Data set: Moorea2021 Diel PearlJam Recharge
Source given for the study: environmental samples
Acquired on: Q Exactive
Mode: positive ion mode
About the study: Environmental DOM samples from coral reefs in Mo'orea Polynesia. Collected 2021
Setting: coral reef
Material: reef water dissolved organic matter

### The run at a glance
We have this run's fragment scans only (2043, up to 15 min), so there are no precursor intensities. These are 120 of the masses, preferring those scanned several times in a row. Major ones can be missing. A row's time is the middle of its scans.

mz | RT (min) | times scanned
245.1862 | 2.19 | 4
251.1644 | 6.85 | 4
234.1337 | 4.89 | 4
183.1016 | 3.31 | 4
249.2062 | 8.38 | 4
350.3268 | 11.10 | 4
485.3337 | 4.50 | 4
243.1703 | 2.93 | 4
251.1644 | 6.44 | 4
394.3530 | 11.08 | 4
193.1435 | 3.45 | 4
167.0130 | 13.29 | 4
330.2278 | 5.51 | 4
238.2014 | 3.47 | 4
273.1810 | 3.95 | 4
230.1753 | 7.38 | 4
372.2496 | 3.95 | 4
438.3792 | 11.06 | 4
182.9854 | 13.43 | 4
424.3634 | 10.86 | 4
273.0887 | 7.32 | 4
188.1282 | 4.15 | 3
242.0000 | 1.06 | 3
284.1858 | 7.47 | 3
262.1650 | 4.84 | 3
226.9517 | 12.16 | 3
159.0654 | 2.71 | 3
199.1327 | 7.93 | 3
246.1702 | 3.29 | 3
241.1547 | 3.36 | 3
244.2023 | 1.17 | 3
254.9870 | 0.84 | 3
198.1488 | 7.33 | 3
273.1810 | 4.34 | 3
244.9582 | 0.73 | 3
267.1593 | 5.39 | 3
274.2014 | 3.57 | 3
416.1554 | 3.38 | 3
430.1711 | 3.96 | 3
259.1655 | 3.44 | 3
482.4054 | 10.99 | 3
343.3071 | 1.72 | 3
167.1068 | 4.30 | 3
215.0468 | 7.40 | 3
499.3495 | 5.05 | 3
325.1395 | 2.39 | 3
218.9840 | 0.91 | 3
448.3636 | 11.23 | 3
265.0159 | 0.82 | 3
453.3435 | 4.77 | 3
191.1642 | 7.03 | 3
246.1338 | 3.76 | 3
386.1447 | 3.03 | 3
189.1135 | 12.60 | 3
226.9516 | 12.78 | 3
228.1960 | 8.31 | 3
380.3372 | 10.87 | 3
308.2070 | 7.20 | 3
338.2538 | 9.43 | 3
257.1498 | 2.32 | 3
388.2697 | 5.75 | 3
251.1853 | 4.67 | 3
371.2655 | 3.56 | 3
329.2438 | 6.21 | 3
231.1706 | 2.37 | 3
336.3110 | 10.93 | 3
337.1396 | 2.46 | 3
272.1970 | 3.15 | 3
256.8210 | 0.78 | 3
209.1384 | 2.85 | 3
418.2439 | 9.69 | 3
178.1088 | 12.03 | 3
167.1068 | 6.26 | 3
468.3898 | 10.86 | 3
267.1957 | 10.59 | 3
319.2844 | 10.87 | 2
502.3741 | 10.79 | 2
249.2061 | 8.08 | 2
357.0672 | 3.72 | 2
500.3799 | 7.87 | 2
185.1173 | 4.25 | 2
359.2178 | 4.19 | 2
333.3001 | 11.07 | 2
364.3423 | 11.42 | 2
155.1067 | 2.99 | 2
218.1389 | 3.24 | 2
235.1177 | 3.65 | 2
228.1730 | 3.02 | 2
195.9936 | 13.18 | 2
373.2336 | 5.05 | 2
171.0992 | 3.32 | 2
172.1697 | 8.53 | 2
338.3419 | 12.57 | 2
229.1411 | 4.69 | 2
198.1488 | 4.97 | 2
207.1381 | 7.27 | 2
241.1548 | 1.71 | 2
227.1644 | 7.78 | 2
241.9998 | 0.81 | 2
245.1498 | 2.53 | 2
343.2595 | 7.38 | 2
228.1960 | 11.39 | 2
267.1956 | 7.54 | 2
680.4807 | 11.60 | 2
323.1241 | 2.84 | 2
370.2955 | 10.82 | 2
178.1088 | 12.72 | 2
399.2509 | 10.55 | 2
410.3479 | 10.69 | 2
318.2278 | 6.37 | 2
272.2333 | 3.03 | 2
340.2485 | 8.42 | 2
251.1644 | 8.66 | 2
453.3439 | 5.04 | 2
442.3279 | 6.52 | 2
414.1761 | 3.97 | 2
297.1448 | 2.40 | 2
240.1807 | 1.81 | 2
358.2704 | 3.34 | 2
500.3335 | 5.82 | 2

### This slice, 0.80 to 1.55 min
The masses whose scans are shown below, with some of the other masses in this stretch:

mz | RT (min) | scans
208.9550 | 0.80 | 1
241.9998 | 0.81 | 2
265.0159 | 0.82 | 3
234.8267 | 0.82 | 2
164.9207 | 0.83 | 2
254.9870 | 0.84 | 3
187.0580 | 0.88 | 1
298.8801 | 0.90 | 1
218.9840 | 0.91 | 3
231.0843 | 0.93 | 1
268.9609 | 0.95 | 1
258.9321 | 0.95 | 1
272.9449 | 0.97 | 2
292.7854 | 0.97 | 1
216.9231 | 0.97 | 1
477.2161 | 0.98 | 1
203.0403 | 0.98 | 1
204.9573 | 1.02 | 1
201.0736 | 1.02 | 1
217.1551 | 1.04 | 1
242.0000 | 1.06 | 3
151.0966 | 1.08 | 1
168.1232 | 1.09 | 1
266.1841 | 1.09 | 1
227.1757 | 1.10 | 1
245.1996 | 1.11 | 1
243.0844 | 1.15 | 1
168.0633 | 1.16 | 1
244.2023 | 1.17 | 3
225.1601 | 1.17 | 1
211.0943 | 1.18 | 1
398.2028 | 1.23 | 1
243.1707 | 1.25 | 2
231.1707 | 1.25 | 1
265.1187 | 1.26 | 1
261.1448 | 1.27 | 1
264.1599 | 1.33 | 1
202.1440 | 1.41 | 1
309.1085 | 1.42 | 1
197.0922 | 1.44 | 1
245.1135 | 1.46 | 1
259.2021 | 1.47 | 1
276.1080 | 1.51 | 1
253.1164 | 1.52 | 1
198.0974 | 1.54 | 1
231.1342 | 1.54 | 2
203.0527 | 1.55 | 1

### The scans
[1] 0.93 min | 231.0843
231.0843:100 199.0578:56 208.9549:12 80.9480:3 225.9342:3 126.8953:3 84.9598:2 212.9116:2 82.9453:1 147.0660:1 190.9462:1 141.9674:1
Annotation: Ion C8H16NaO6+, likely [M+Na]+ of C8H16O6; structure open. This scan alone may not settle the call. (p = 0.75).
Peak formulas, by exact mass: 199.0578: C7H12NaO5+ (loss of CH4O) | 231.0843: precursor

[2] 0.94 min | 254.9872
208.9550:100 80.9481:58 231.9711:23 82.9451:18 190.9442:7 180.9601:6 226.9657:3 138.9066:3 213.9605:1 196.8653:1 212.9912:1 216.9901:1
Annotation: Likely inorganic or metal-containing ion. (p = 0.80)

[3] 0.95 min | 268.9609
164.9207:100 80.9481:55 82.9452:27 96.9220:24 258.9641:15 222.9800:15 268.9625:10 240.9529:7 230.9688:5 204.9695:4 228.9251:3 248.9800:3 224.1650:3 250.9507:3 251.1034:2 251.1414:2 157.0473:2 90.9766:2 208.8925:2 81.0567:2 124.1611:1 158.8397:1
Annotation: Likely inorganic or metal-containing ion. (p = 0.80)

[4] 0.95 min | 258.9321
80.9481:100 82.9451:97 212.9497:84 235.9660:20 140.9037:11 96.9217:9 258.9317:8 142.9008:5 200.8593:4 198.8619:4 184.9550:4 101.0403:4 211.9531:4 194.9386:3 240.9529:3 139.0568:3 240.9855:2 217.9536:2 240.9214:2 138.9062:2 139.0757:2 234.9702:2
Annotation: Likely inorganic or metal-containing ion. (p = 0.80)

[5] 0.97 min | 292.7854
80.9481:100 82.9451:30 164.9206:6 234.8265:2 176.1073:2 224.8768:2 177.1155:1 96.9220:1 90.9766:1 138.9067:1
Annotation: Likely inorganic or metal-containing ion. (p = 0.80)

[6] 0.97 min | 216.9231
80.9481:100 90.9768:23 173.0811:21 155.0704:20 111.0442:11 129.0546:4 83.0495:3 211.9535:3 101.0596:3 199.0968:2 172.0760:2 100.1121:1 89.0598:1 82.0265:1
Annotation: Probably not a sample metabolite as such: salt cluster ion, C2H2O4ClNa4+. (p = 0.97)

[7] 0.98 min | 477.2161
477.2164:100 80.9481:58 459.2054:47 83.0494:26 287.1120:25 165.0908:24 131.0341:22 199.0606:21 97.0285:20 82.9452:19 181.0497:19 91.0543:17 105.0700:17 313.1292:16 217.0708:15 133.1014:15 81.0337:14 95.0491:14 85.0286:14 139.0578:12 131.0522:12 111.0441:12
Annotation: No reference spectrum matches. Formula: undetermined. Precursor loses H2O to 459.2054. By mass alone: 133.1014 C10H13+, 131.0341 C5H7O4+, 111.0441 C6H7O2+, 105.0700 C8H9+, 97.0285 C5H5O2+, 95.0491 C6H7O+, 91.0543 C7H7+, 85.0286 C4H5O2+, 83.0494 C5H7O+, 81.0337 C5H5O+. Possible markers: 91.0543 (benzyl or tropylium).

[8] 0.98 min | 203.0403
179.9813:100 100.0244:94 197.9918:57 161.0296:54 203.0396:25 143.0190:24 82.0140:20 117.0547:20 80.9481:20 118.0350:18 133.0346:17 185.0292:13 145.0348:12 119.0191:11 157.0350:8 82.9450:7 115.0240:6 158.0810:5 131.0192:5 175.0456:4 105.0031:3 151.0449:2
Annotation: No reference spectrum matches. Formula: undetermined. Precursor loses H2O to 185.0292, C2H2O to 161.0296, C2H4O2 to 143.0190.

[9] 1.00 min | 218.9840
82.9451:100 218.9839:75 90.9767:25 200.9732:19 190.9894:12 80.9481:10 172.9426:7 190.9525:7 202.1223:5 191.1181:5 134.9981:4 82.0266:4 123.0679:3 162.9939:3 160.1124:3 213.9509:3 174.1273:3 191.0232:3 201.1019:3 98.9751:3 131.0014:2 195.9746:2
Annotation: Likely inorganic or metal-containing ion. (p = 0.80)

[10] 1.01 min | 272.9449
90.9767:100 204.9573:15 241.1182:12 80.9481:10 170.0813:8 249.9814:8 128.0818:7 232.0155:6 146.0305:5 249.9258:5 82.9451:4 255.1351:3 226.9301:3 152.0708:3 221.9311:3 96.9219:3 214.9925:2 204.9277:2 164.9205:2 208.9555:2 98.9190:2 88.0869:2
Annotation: Likely inorganic or metal-containing ion. (p = 0.80)

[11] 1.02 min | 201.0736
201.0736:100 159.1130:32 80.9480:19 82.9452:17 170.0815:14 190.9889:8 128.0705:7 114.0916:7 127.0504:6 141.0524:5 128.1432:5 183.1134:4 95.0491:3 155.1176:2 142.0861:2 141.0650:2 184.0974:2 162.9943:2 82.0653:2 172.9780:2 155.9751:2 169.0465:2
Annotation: Tentative composition C7H14NaO5+. This scan alone may not settle the call.

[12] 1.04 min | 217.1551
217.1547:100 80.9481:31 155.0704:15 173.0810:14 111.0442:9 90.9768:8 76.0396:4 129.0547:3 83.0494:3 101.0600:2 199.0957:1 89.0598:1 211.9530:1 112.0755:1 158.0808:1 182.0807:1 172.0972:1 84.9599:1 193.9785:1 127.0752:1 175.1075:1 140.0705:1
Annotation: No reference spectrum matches. Formula: undetermined. By mass alone: 129.0547 C6H9O3+, 101.0600 C5H9O2+, 83.0494 C5H7O+, 76.0396 C2H6NO2+.

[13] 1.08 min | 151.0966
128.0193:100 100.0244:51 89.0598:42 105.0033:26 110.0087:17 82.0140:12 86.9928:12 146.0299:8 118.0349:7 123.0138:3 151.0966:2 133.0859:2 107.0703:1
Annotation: Ion formula C6H15O4+; adduct and structure open. Much of the strong signal is not assigned to this ion.

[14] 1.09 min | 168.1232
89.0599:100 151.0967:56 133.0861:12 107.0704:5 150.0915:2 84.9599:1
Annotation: [M+NH4]+ of C6H14O4, probably Triethylene glycol, OCCOCCOCCO. (p = 0.81). Class: Organooxygen compounds.
Peak formulas, by exact mass: 89.0599: C4H9O2+ from *CCOCCO | 107.0704: C4H11O3+ from *OCCOCCO | 133.0861: C6H13O3+ (loss of H2O + NH3) | 151.0967: C6H15O4+ (loss of NH3)
Possible structures for C6H14O4 [M+NH4]+ (probability): Triethylene glycol, OCCOCCOCCO 0.81 | something else 0.19

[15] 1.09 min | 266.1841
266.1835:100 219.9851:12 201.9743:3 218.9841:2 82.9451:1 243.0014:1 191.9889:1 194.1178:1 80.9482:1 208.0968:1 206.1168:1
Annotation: Ion formula C12H25N3NaO2+; adduct and structure open. Another ion of the same compound would help confirm this.

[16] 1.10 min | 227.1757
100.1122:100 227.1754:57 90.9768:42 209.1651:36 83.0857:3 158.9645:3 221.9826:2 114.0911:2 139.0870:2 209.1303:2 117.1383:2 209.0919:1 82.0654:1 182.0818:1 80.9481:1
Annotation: [M+H]+ of C12H22N2O2; best candidate, uncertain: 1,8-diazacyclotetradecane-2,7-dione, O=C1CCCCC(=O)NCCCCCCN1. (p = 0.65).
Peak formulas, by exact mass: 100.1122: C6H14N+ | 209.1651: C12H21N2O+ (loss of H2O) | 227.1754: precursor
Possible structures for C12H22N2O2 [M+H]+ (probability): 1,8-diazacyclotetradecane-2,7-dione, O=C1CCCCC(=O)NCCCCCCN1 0.65 | something else 0.35

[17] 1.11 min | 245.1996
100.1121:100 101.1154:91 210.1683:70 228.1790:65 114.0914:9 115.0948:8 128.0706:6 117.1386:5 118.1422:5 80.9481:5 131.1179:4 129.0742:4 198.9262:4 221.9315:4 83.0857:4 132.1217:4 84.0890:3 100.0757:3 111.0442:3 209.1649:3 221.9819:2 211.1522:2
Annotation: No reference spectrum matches. Formula: undetermined. By mass alone: 117.1386 C6H17N2+, 100.1121 C6H14N+.

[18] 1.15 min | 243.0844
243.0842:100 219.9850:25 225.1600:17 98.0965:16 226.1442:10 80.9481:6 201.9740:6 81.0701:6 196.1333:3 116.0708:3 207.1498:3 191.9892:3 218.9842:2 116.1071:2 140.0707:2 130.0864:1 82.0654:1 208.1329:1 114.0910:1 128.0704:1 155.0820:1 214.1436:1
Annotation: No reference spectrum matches. Formula: undetermined. By mass alone: 140.0707 C7H10NO2+, 82.0654 C5H8N+, 81.0701 C6H9+.

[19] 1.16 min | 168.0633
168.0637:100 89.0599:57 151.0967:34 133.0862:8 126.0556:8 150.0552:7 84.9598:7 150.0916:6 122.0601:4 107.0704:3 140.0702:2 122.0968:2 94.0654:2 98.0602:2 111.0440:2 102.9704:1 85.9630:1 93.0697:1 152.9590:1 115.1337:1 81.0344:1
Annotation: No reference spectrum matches. Formula: undetermined. By mass alone: 126.0556 C6H8NO2+, 89.0599 C4H9O2+. Possible markers: 89.0599 (polyethylene glycol unit).

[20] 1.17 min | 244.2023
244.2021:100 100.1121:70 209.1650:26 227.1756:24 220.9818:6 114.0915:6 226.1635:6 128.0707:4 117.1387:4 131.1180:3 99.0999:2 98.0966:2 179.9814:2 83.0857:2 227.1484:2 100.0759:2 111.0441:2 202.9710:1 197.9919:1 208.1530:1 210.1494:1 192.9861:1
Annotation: [M+H]+ of C12H25N3O2; best candidate, uncertain: N'-(6-aminohexyl)hexanediamide, NCCCCCCNC(=O)CCCCC(N)=O. (p = 0.51).
Peak formulas, by exact mass: 100.1121: C6H14N+ | 114.0915: C6H12NO+ | 117.1387: C6H17N2+ | 128.0707: C6H10NO2+ | 209.1650: C12H21N2O+ (loss of H2O + NH3) | 227.1756: C12H23N2O2+ (loss of NH3) | 244.2021: precursor
Possible structures for C12H25N3O2 [M+H]+ (probability): N'-(6-aminohexyl)hexanediamide, NCCCCCCNC(=O)CCCCC(N)=O 0.51 | something else 0.49

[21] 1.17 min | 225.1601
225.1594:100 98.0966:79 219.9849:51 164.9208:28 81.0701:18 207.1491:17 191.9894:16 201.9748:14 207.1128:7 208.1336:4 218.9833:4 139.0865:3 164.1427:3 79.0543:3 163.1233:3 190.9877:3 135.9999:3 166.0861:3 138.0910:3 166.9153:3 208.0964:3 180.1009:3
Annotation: Tentative composition C12H21N2O2+. (p = 0.80).
Peak formulas, by exact mass: 79.0543: C6H7+ | 81.0701: C6H9+ | 98.0966: C6H12N+ | 139.0865: C7H11N2O+ (loss of C5H10O) | 164.1427: C11H18N+ (loss of CH3NO2) | 207.1491: C12H19N2O+ (loss of H2O) | 208.1336: C12H18NO2+ (loss of NH3) | 225.1594: precursor

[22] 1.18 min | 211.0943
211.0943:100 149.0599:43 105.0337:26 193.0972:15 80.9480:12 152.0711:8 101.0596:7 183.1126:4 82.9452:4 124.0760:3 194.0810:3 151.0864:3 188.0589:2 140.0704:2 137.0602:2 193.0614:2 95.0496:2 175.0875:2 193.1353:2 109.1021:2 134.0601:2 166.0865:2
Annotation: Ion formula C9H16NaO4+; adduct and structure open.

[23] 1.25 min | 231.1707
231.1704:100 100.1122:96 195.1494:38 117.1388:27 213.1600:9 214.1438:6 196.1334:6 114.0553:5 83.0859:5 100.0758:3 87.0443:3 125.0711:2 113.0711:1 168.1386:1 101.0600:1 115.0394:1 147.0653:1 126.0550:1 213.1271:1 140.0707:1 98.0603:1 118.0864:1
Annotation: [M+H]+ of C11H22N2O3, probably 5-(6-aminohexylamino)-5-oxopentanoic acid, NCCCCCCNC(=O)CCCC(=O)O. (p = 0.72). Class: Fatty Acyls.
Peak formulas, by exact mass: 83.0859: C6H11+ | 100.1122: C6H14N+ from *CCCCCCN | 114.0553: C5H8NO2+ | 117.1388: C6H17N2+ from *NCCCCCCN | 195.1494: C11H19N2O+ (loss of 2 H2O) | 196.1334: C11H18NO2+ (loss of H2O + NH3) | 213.1600: C11H21N2O2+ (loss of H2O) | 214.1438: C11H20NO3+ (loss of NH3) | 231.1704: precursor
Possible structures for C11H22N2O3 [M+H]+ (probability): 5-(6-aminohexylamino)-5-oxopentanoic acid, NCCCCCCNC(=O)CCCC(=O)O 0.72 | something else 0.28

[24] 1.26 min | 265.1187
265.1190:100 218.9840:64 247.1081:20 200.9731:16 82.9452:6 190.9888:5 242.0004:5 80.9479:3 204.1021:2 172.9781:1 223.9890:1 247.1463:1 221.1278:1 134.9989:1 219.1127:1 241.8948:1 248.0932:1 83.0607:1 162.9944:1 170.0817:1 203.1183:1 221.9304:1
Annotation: Ion formula C13H17N2O4+; adduct and structure open. This scan alone may not settle the call.

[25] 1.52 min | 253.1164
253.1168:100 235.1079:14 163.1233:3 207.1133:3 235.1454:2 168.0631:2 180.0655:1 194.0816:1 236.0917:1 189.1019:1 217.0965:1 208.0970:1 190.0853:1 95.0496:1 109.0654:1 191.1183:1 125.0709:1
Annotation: Ion C10H18N2NaO4+, likely [M+Na]+ of C10H18N2O4; structure open.

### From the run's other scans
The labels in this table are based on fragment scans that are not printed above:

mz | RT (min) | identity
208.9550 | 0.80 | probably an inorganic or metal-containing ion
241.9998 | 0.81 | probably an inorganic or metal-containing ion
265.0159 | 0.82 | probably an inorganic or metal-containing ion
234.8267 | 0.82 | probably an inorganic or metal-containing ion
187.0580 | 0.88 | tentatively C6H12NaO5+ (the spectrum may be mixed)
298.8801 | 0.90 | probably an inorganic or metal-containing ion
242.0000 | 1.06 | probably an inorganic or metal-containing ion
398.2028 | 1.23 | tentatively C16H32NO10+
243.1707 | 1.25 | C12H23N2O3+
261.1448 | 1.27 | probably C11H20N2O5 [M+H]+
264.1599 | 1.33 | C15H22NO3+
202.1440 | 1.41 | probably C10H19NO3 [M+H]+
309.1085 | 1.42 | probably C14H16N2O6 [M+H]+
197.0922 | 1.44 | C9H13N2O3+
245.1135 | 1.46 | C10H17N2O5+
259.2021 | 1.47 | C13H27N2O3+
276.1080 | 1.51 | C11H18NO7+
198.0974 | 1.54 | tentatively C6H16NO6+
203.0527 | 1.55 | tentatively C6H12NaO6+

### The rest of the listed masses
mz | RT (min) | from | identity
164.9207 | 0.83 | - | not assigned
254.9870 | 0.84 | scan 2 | probably an inorganic or metal-containing ion
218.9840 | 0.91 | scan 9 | probably an inorganic or metal-containing ion
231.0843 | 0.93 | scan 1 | probably C8H16O6 [M+Na]+
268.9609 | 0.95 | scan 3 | probably an inorganic or metal-containing ion
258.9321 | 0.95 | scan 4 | probably an inorganic or metal-containing ion
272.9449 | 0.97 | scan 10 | probably an inorganic or metal-containing ion
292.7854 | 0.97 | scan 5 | probably an inorganic or metal-containing ion
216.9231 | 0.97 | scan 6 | probably a salt cluster ion
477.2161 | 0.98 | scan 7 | not assigned
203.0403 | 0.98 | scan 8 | not assigned
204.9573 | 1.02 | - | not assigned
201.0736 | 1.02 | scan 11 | tentatively C7H14NaO5+
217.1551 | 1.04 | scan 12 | not assigned
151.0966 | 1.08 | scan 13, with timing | probably [M+H]+ of the molecule that gives 168.1232 (likely Triethylene glycol), usually a lab contaminant
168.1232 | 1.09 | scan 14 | likely Triethylene glycol, C6H14O4 [M+NH4]+, usually a lab contaminant
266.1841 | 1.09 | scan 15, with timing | probably [M+Na]+ of the molecule that gives 244.2023 (tentatively N'-(6-aminohexyl)hexanediamide), usually a lab contaminant
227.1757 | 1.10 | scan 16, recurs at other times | tentatively 1,8-diazacyclotetradecane-2,7-dione, C12H22N2O2 [M+H]+, usually a lab contaminant (perhaps background, or a peak's tail)
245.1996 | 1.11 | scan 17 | not assigned
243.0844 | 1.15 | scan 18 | not assigned
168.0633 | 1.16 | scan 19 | not assigned
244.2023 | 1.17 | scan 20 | tentatively N'-(6-aminohexyl)hexanediamide, C12H25N3O2 [M+H]+, usually a lab contaminant
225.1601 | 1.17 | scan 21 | tentatively C12H21N2O2+
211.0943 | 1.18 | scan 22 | probably C9H16NaO4+
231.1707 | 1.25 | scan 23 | likely 5-(6-aminohexylamino)-5-oxopentanoic acid, C11H22N2O3 [M+H]+
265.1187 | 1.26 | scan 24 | probably C13H17N2O4+
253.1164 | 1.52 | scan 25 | probably C10H18N2O4 [M+Na]+
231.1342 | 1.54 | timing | probably [M+H]+ of the molecule that gives 253.1164 (C10H18N2O4)

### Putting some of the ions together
- At 1.09 min, 2 masses probably come from one molecule, likely Triethylene glycol (C6H14O4), usually a lab contaminant: 168.1232 [M+NH4]+ and 151.0966 [M+H]+.
- At 1.17 min, 2 masses probably come from one molecule, tentatively N'-(6-aminohexyl)hexanediamide (C12H25N3O2), usually a lab contaminant: 244.2023 [M+H]+ and 266.1841 [M+Na]+.
- At 1.52 min, 2 masses probably come from one molecule, C10H18N2O4: 253.1164 [M+Na]+ and 231.1342 [M+H]+.